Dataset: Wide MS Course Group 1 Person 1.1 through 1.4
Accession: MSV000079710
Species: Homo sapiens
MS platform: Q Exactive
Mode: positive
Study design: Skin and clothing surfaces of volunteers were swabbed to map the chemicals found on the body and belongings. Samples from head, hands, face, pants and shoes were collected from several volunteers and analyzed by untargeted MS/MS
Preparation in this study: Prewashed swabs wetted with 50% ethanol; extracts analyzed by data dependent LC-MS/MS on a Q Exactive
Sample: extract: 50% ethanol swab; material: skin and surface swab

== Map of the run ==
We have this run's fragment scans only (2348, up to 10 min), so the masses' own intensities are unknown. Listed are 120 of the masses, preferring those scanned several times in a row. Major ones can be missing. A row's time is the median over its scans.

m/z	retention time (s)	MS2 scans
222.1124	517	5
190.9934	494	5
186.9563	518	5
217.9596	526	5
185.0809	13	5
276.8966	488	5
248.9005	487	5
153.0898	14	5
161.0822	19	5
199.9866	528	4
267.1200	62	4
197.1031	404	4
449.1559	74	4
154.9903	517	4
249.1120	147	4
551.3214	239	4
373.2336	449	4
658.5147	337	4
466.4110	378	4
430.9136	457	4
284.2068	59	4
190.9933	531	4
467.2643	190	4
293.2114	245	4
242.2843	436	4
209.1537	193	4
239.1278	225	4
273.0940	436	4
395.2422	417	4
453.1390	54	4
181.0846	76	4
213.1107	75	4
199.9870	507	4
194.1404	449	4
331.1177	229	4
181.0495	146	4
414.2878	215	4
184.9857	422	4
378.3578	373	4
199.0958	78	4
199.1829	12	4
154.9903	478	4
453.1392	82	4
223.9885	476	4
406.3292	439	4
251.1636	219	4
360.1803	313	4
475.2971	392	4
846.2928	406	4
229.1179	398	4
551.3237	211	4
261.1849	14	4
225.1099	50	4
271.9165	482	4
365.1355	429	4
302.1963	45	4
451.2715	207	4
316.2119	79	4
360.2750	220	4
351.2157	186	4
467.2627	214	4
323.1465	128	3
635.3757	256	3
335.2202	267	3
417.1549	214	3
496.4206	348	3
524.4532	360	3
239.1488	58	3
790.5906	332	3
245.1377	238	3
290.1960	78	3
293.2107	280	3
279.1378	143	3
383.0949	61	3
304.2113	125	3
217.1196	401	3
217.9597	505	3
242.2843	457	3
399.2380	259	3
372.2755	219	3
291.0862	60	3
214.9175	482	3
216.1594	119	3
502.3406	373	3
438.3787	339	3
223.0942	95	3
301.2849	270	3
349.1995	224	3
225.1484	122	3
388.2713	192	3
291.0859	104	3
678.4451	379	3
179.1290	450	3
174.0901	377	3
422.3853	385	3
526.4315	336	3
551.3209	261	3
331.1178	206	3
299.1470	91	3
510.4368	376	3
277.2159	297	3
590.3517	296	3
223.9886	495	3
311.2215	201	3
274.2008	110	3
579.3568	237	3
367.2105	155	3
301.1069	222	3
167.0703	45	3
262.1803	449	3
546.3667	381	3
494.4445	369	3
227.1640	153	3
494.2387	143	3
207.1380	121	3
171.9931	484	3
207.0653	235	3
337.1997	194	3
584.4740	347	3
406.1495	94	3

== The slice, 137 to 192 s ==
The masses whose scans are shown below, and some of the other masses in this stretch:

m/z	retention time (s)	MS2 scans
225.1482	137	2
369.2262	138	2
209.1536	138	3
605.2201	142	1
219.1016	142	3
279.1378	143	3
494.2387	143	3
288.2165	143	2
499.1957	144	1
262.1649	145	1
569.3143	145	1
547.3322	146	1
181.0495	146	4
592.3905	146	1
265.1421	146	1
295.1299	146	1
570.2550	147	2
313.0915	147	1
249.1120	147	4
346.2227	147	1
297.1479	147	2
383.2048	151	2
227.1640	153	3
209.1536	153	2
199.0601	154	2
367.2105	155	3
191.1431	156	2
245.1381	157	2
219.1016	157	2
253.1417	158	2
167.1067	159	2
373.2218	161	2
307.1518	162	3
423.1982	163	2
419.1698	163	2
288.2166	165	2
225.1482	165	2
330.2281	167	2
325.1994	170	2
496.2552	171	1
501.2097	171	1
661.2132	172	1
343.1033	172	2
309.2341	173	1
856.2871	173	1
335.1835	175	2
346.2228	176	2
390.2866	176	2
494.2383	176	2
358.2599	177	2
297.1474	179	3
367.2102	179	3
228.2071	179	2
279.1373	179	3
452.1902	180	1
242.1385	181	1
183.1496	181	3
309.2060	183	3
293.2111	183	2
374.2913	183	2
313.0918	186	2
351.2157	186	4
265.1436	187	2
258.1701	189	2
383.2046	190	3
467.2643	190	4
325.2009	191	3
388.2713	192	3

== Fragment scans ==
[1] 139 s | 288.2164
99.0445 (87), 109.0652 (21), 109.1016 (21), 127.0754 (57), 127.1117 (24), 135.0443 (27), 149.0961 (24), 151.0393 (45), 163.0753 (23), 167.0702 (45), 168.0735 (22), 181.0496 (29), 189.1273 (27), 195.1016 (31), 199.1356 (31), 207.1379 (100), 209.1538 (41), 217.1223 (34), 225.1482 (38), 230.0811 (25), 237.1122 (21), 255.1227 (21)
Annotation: Ion C15H30NO4+, likely [M+NH4]+ of C15H26O4; structure open. A better scan would help confirm this.
Annotated peaks:
  225.1482 = C13H21O3+
  209.1538 = C13H21O2+
  207.1379 = C13H19O2+
  189.1273 = C13H17O+
  149.0961 = C10H13O+
  135.0443 = C8H7O2+
  127.1117 = C8H15O+
  127.0754 = C7H11O2+
  109.1016 = C8H13+
  109.0652 = C7H9O+
  99.0445 = C5H7O2+

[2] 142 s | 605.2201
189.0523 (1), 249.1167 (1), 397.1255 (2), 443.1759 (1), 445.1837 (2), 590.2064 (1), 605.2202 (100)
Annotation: Likely Lyoniresinol 9'-glucoside, COc1cc(C2c3c(cc(OC)c(O)c3OC)CC(CO)C2COC2OC(CO)C(O)C(O)C2O)cc(OC)c1O or a close isomer (C28H38O13, [M+Na]+).
Annotated peaks:
  605.2202 = C28H38NaO13+ precursor
  445.1837 = C22H30NaO8+
  397.1255 = C20H22NaO7+
  189.0523 = C9H10NaO3+

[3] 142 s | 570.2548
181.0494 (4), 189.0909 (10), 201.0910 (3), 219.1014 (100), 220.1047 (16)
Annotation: [M+NH4]+ of C27H36O12; a weak lead is 5'-Methoxyisolariciresinol 3alpha-O-beta-glucopyranoside, COc1cc2c(cc1O)C(c1cc(OC)c(O)c(OC)c1)C(COC1OC(CO)C(O)C(O)C1O)C(CO)C2 or something close to it.
Annotated peaks:
  219.1014 = C13H15O3+
  189.0909 = C12H13O2+
Ranked candidates for C27H36O12 [M+NH4]+:
  5'-Methoxyisolariciresinol 3alpha-O-beta-glucopyranoside, COc1cc2c(cc1O)C(c1cc(OC)c(O)c(OC)c1)C(COC1OC(CO)C(O)C(O)C1O)C(CO)C2 18%
  Lyoniside, COc1cc(C2c3c(cc(OC)c(O)c3OC)CC(CO)C2COC2OCC(O)C(O)C2O)cc(OC)c1O 13%
  not listed 69%

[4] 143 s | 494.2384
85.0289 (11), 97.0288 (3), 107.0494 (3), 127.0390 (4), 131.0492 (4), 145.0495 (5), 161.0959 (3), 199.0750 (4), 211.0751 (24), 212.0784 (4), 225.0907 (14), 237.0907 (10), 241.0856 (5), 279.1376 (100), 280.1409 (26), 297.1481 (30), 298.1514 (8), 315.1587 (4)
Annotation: Ion C25H36NO9+, likely [M+NH4]+ of C25H32O9; structure open.

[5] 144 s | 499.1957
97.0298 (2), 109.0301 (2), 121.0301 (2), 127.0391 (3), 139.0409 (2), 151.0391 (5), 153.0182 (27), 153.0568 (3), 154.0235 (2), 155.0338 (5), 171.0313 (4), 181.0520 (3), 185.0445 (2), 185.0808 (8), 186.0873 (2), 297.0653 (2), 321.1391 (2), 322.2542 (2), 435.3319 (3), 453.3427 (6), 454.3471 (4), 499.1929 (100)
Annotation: Elutes with scan 4, and together they fit one molecule, C25H32O9, as [M+NH4]+ there and [M+Na]+ here. The ion is then C25H32NaO9+.
Annotated peaks:
  499.1929 = C25H32NaO9+ precursor
  185.0808 = C9H13O4+
  185.0445 = C8H9O5+
  155.0338 = C7H7O4+
  153.0182 = C7H5O4+
  151.0391 = C8H7O3+
  127.0391 = C6H7O3+

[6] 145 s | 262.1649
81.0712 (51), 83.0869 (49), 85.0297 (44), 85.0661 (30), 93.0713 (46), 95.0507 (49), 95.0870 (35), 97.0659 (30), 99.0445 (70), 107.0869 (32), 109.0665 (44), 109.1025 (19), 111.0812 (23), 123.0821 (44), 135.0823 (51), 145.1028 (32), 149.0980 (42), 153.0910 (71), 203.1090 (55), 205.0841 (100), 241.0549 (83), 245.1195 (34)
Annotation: Ion formula probably C12H24NO5+. Much of the strong signal is not assigned to this ion.

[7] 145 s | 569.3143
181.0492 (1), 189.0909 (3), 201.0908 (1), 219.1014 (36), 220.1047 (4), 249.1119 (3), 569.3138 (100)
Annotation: Likely dodecaethylene glycol, OCCOCCOCCOCCOCCOCCOCCOCCOCCOCCOCCOCCO (C24H50O13, [M+Na]+). Class: Organooxygen compounds. Another ion of the same compound would help confirm this.
Annotated peaks:
  569.3138 = C24H50NaO13+ precursor
  249.1119 = C14H17O4+
  219.1014 = C13H15O3+
  189.0909 = C12H13O2+

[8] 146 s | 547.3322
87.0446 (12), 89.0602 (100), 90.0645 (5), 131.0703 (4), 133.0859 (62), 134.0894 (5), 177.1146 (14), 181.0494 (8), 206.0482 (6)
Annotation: Appears at about the same time as scan 7, and the two masses fit one molecule, C24H50O13, as [M+Na]+ there and [M+H]+ here. Likely dodecaethylene glycol, OCCOCCOCCOCCOCCOCCOCCOCCOCCOCCOCCOCCO (C24H50O13, [M+H]+). Class: Organooxygen compounds.
Annotated peaks:
  181.0494 = C9H9O4+
  133.0859 = C6H13O3+ (piece *CCOCCOCCO)
  89.0602 = C4H9O2+ (piece *CCOCCO)
  87.0446 = C4H7O2+
Ranked candidates for C24H50O13 [M+H]+:
  dodecaethylene glycol, OCCOCCOCCOCCOCCOCCOCCOCCOCCOCCOCCOCCO 83%
  not listed 17%

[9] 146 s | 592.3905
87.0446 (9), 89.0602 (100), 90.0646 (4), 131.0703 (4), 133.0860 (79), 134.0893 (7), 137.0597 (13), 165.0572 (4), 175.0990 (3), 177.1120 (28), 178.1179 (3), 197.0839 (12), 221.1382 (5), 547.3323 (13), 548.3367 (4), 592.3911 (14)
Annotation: Ion C26H58NO13+, likely [M+NH4]+ of C26H54O13; structure open. Class: Organooxygen compounds.
Annotated peaks:
  592.3911 = C26H58NO13+ precursor
  547.3323 = C24H51O13+ (C2H7N lost)
  221.1382 = C10H21O5+
  197.0839 = C13H11NO+•
  177.1120 = C8H17O4+
  137.0597 = C8H9O2+
  133.0860 = C6H13O3+
  131.0703 = C6H11O3+
  89.0602 = C4H9O2+
  87.0446 = C4H7O2+
Ranked candidates for C26H54O13 [M+NH4]+:
  CCOCCOCCOCCOCCOCCOCCOCCOCCOCCOCCOCCOCCO 43%
  OCCOCCOCCOCCOCCOCCCCOCCOCCOCCOCCOCCOCCO 5%
  not listed 52%

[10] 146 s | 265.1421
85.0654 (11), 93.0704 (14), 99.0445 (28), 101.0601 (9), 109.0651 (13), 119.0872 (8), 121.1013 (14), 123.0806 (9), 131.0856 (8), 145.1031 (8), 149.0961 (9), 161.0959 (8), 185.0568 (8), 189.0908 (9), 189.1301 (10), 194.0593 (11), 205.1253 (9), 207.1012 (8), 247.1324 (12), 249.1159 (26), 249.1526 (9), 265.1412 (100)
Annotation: Ion C13H22NaO4+, likely [M+Na]+ of C13H22O4; structure open. Another ion of the same compound would help confirm this.
Annotated peaks:
  265.1412 = C13H22NaO4+ precursor
  161.0959 = C11H13O+
  149.0961 = C10H13O+
  131.0856 = C10H11+
  121.1013 = C9H13+
  109.0651 = C7H9O+
  101.0601 = C5H9O2+
  99.0445 = C5H7O2+
  93.0704 = C7H9+
  85.0654 = C5H9O+

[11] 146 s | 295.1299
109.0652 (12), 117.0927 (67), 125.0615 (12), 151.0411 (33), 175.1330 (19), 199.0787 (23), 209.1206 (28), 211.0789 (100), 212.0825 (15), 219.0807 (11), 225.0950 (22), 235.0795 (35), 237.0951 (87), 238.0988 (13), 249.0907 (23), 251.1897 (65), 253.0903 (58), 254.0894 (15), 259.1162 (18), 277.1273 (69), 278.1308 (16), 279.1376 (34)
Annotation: Small ions: 109.0652 C7H9O+.

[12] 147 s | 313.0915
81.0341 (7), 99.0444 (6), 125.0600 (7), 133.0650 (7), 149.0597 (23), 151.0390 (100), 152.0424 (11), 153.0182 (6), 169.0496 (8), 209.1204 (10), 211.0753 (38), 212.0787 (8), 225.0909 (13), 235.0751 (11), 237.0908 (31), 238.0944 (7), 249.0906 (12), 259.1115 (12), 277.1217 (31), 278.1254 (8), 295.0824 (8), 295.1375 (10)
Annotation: Ion formula probably C14H17O8+. Much of the strong signal is not assigned to this ion.

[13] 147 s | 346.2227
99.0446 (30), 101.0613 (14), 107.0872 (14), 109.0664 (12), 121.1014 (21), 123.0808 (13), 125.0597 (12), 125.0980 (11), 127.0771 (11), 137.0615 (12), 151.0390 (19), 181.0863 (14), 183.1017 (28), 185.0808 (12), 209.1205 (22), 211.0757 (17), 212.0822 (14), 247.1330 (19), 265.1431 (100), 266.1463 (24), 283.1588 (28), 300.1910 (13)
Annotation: Ion C17H32NO6+, likely [M+NH4]+ of C17H28O6; structure open. A better scan would help confirm this.
Annotated peaks:
  265.1431 = C15H21O4+
  247.1330 = C15H19O3+
  185.0808 = C9H13O4+
  183.1017 = C10H15O3+
  181.0863 = C10H13O3+
  151.0390 = C8H7O3+
  125.0597 = C7H9O2+
  121.1014 = C9H13+
  99.0446 = C5H7O2+

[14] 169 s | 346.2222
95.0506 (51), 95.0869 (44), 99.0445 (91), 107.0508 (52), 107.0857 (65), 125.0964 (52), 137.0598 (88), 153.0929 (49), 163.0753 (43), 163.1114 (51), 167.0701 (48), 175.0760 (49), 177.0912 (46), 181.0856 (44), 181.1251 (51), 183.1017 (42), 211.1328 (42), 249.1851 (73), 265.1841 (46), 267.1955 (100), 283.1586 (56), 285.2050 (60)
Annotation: Ion C17H32NO6+, likely [M+NH4]+ of C17H28O6; structure open.
Annotated peaks:
  267.1955 = C16H27O3+ (CH5NO3 lost)
  249.1851 = C16H25O2+
  211.1328 = C12H19O3+
  183.1017 = C10H15O3+
  181.0856 = C10H13O3+
  177.0912 = C11H13O2+
  175.0760 = C11H11O2+
  167.0701 = C9H11O3+
  163.1114 = C11H15O+
  163.0753 = C10H11O2+
  137.0598 = C8H9O2+
  107.0857 = C8H11+
  99.0445 = C5H7O2+

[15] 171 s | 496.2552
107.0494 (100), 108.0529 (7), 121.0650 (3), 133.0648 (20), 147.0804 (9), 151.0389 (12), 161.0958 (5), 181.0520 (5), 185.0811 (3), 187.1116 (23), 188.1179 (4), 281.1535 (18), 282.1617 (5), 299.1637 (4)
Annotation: [M+NH4]+ of C25H34O9; a weak lead is OCC1OC(OC(CCc2ccc(O)cc2)CC(O)CCc2ccc(O)cc2)C(O)C(O)C1O or something close to it.
Annotated peaks:
  299.1637 = C19H23O3+
  187.1116 = C13H15O+
  161.0958 = C11H13O+
  151.0389 = C8H7O3+
  147.0804 = C10H11O+
  133.0648 = C9H9O+
  107.0494 = C7H7O+

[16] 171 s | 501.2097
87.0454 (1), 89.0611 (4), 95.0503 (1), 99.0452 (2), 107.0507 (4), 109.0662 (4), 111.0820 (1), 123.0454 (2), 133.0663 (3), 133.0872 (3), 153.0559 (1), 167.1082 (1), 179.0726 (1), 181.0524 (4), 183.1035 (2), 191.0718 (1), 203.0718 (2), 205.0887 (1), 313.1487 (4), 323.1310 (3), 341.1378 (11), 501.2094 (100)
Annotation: Appears at about the same time as scan 15, and together they fit one molecule, C25H34O9, as [M+NH4]+ there and [M+Na]+ here. That would make the ion C25H34NaO9+.

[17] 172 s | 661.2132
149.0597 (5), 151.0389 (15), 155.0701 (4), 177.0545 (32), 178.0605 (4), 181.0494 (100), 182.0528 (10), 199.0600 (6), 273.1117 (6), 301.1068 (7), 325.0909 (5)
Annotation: Ion formula C32H37O15+; adduct and structure open.
Annotated peaks:
  325.0909 = C15H17O8+
  301.1068 = C17H17O5+
  273.1117 = C16H17O4+
  199.0600 = C9H11O5+
  181.0494 = C9H9O4+
  177.0545 = C10H9O3+
  155.0701 = C8H11O3+
  151.0389 = C8H7O3+
  149.0597 = C9H9O2+

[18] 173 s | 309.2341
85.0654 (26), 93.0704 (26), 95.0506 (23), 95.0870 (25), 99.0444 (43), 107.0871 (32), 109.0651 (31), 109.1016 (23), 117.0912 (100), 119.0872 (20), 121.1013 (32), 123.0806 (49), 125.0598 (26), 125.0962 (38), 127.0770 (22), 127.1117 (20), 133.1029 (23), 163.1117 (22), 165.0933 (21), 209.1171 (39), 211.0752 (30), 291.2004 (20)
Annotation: Small ions: 121.1013 C9H13+, 109.1016 C8H13+, 109.0651 C7H9O+, 99.0444 C5H7O2+, 93.0704 C7H9+, 85.0654 C5H9O+.

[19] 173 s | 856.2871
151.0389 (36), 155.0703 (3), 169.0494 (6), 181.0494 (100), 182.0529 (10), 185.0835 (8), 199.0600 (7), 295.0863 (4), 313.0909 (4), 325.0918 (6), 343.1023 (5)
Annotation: Ion C38H50NO21+, likely [M+NH4]+ of C38H46O21; structure open. Class: Tannins.
Annotated peaks:
  343.1023 = C15H19O9+
  325.0918 = C15H17O8+
  199.0600 = C9H11O5+
  181.0494 = C9H9O4+
  169.0494 = C8H9O4+
  151.0389 = C8H7O3+
Ranked candidates for C38H46O21 [M+NH4]+:
  COc1cc(C(=O)OCC2OC(Oc3cc(OC)c(OC)c(OC)c3)C(O)C(O)C2O)ccc1OC1OC(COC(=O)c2cc(OC)c(O)c(OC)c2)C(O)C(O)C1O (in silico) 11%
  not listed 89%

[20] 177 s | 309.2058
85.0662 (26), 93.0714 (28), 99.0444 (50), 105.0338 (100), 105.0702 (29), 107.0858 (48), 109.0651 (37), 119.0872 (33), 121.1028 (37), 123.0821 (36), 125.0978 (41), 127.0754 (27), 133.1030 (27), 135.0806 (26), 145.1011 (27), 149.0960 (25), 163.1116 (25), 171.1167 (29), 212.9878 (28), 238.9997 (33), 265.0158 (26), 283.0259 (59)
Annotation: Ion formula C18H29O4+; adduct and structure open. A better scan would help confirm this.
Annotated peaks:
  163.1116 = C11H15O+
  149.0960 = C10H13O+
  145.1011 = C11H13+
  127.0754 = C7H11O2+
  109.0651 = C7H9O+
  107.0858 = C8H11+
  105.0702 = C8H9+
  105.0338 = C7H5O+
  99.0444 = C5H7O2+

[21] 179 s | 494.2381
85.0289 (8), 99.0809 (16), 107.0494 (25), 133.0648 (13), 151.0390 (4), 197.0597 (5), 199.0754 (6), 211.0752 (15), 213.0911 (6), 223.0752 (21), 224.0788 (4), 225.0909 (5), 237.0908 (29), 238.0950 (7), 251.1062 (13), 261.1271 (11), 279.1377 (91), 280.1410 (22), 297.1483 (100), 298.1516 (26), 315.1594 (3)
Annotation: Ion C25H36NO9+, likely [M+NH4]+ of C25H32O9; structure open.
Annotated peaks:
  297.1483 = C19H21O3+
  261.1271 = C19H17O+
  251.1062 = C17H15O2+
  237.0908 = C16H13O2+
  225.0909 = C15H13O2+
  223.0752 = C15H11O2+
  213.0911 = C14H13O2+
  211.0752 = C14H11O2+
  199.0754 = C13H11O2+
  197.0597 = C13H9O2+
  133.0648 = C9H9O+
  107.0494 = C7H7O+
  99.0809 = C6H11O+
  85.0289 = C4H5O2+

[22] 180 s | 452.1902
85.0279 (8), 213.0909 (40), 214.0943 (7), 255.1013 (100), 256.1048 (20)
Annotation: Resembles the [M+NH4]+ spectrum of a known compound (COc1c(CCC(=O)O)cccc1OC1OC(CO)C(O)C(O)C1O, m/z 376.1602); the precursor differs by +C6H4. So [M+NH4]+ of C22H26O9. Treat the relationship as a lead only.
Annotated peaks:
  255.1013 = C16H15O3+
  213.0909 = C14H13O2+
  85.0279 = C4H5O2+

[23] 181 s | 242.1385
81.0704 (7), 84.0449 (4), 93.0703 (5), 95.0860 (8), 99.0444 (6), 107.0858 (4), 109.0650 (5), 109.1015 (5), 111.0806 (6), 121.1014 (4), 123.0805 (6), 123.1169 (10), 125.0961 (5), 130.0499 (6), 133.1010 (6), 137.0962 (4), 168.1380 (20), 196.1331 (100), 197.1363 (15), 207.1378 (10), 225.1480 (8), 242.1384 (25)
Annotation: Ion C12H20NO4+, likely [M+H]+ of C12H19NO4; structure open.
Annotated peaks:
  242.1384 = C12H20NO4+ precursor
  196.1331 = C11H18NO2+ (CH2O2 lost)
  168.1380 = C10H18NO+ (C2H2O3 lost)
  137.0962 = C9H13O+
  133.1010 = C10H13+
  130.0499 = C5H8NO3+
  123.1169 = C9H15+
  121.1014 = C9H13+
  111.0806 = C7H11O+
  109.1015 = C8H13+
  109.0650 = C7H9O+
  107.0858 = C8H11+
  99.0444 = C5H7O2+
  95.0860 = C7H11+
  93.0703 = C7H9+
  84.0449 = C4H6NO+
  81.0704 = C6H9+
Ranked candidates for C12H19NO4 [M+H]+:
  CCC(C)(C)C(=O)C(=O)N1CCCC1C(=O)O 7%
  CCCCCCC(=O)N1C(=O)CCC1C(=O)O (in silico) 4%
  not listed 89%

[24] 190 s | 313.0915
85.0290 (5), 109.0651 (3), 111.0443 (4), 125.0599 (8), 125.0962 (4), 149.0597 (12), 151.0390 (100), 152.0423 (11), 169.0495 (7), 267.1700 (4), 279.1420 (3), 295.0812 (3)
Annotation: Ion formula C14H17O8+; adduct and structure open.
Annotated peaks:
  169.0495 = C8H9O4+
  151.0390 = C8H7O3+
  149.0597 = C9H9O2+
  125.0599 = C7H9O2+
  85.0290 = C4H5O2+

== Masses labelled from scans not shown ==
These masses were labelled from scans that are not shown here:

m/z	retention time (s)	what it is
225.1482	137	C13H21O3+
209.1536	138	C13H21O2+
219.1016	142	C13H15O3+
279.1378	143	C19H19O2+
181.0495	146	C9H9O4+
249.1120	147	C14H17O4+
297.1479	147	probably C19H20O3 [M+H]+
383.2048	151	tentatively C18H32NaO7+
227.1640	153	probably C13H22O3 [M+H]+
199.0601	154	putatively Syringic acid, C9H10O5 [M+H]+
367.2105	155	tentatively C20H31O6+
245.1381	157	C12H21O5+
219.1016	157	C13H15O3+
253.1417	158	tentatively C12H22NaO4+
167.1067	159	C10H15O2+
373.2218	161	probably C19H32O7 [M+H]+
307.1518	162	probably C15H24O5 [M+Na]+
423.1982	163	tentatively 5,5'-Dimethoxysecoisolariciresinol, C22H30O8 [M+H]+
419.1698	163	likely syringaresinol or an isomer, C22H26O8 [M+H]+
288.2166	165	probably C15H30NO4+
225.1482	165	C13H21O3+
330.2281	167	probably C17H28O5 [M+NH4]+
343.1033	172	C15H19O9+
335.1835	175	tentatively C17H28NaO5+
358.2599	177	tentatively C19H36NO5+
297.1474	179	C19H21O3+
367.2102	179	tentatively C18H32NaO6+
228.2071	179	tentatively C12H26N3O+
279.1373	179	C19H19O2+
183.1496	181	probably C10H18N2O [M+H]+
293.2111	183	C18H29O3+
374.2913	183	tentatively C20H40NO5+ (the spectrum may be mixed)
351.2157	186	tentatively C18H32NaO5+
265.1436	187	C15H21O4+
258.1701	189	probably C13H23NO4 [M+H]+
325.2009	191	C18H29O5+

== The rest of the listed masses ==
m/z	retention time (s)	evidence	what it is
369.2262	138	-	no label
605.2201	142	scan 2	likely Lyoniresinol 9'-glucoside or an isomer, C28H38O13 [M+Na]+
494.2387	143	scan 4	probably C25H32O9 [M+NH4]+
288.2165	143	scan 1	probably C15H26O4 [M+NH4]+
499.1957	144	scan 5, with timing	probably [M+Na]+ of the molecule that gives 494.2387 (C25H32O9)
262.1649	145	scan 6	tentatively C12H24NO5+ (the spectrum may be mixed)
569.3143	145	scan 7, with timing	probably [M+Na]+ of the molecule that gives 547.3322 (likely dodecaethylene glycol), usually a lab contaminant
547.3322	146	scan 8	likely dodecaethylene glycol, C24H50O13 [M+H]+, usually a lab contaminant
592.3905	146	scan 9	probably C26H54O13 [M+NH4]+, in a PEG-type series, so probably a contaminant
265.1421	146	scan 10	probably C13H22O4 [M+Na]+
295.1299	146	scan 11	no label
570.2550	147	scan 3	tentatively 5'-Methoxyisolariciresinol 3alpha-O-beta-glucopyranoside or an isomer, C27H36O12 [M+NH4]+
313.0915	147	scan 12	tentatively C14H17O8+ (the spectrum may be mixed)
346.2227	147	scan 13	probably C17H28O6 [M+NH4]+
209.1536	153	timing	probably [M+H-H2O]+ of the molecule that gives 227.1640 (C13H22O3)
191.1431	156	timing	probably [M+H-2H2O]+ of the molecule that gives 227.1640 (C13H22O3)
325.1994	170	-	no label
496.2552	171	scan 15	tentatively OCC1OC(OC(CCc2ccc(O)cc2)CC(O)CCc2ccc(O)cc2)C(O)C(O)C1O or an isomer, C25H34O9 [M+NH4]+
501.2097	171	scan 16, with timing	probably [M+Na]+ of the molecule that gives 496.2552 (C25H34O9)
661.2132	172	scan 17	C32H37O15+
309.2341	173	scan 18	no label
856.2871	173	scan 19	probably C38H46O21 [M+NH4]+
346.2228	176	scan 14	probably C17H28O6 [M+NH4]+
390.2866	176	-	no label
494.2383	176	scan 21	probably C25H32O9 [M+NH4]+
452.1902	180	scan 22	probably C22H26O9 [M+NH4]+
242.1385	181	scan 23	probably C12H19NO4 [M+H]+
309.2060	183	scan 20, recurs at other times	probably C18H29O4+ (perhaps background, or a peak's tail)
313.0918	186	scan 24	C14H17O8+
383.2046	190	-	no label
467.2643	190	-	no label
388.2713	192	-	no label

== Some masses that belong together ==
- At 143 s, 2 masses probably come from one molecule, C25H32O9: 494.2387 [M+NH4]+ and 499.1957 [M+Na]+.
- At 146 s, 2 masses probably come from one molecule, likely dodecaethylene glycol (C24H50O13), usually a lab contaminant: 547.3322 [M+H]+ and 569.3143 [M+Na]+.
- At 153 s, 3 masses probably come from one molecule, C13H22O3: 227.1640 [M+H]+, 209.1536 [M+H-H2O]+ and 191.1431 [M+H-2H2O]+.
- At 171 s, 2 masses probably come from one molecule, tentatively OCC1OC(OC(CCc2ccc(O)cc2)CC(O)CCc2ccc(O)cc2)C(O)C(O)C1O or an isomer (C25H34O9): 496.2552 [M+NH4]+ and 501.2097 [M+Na]+.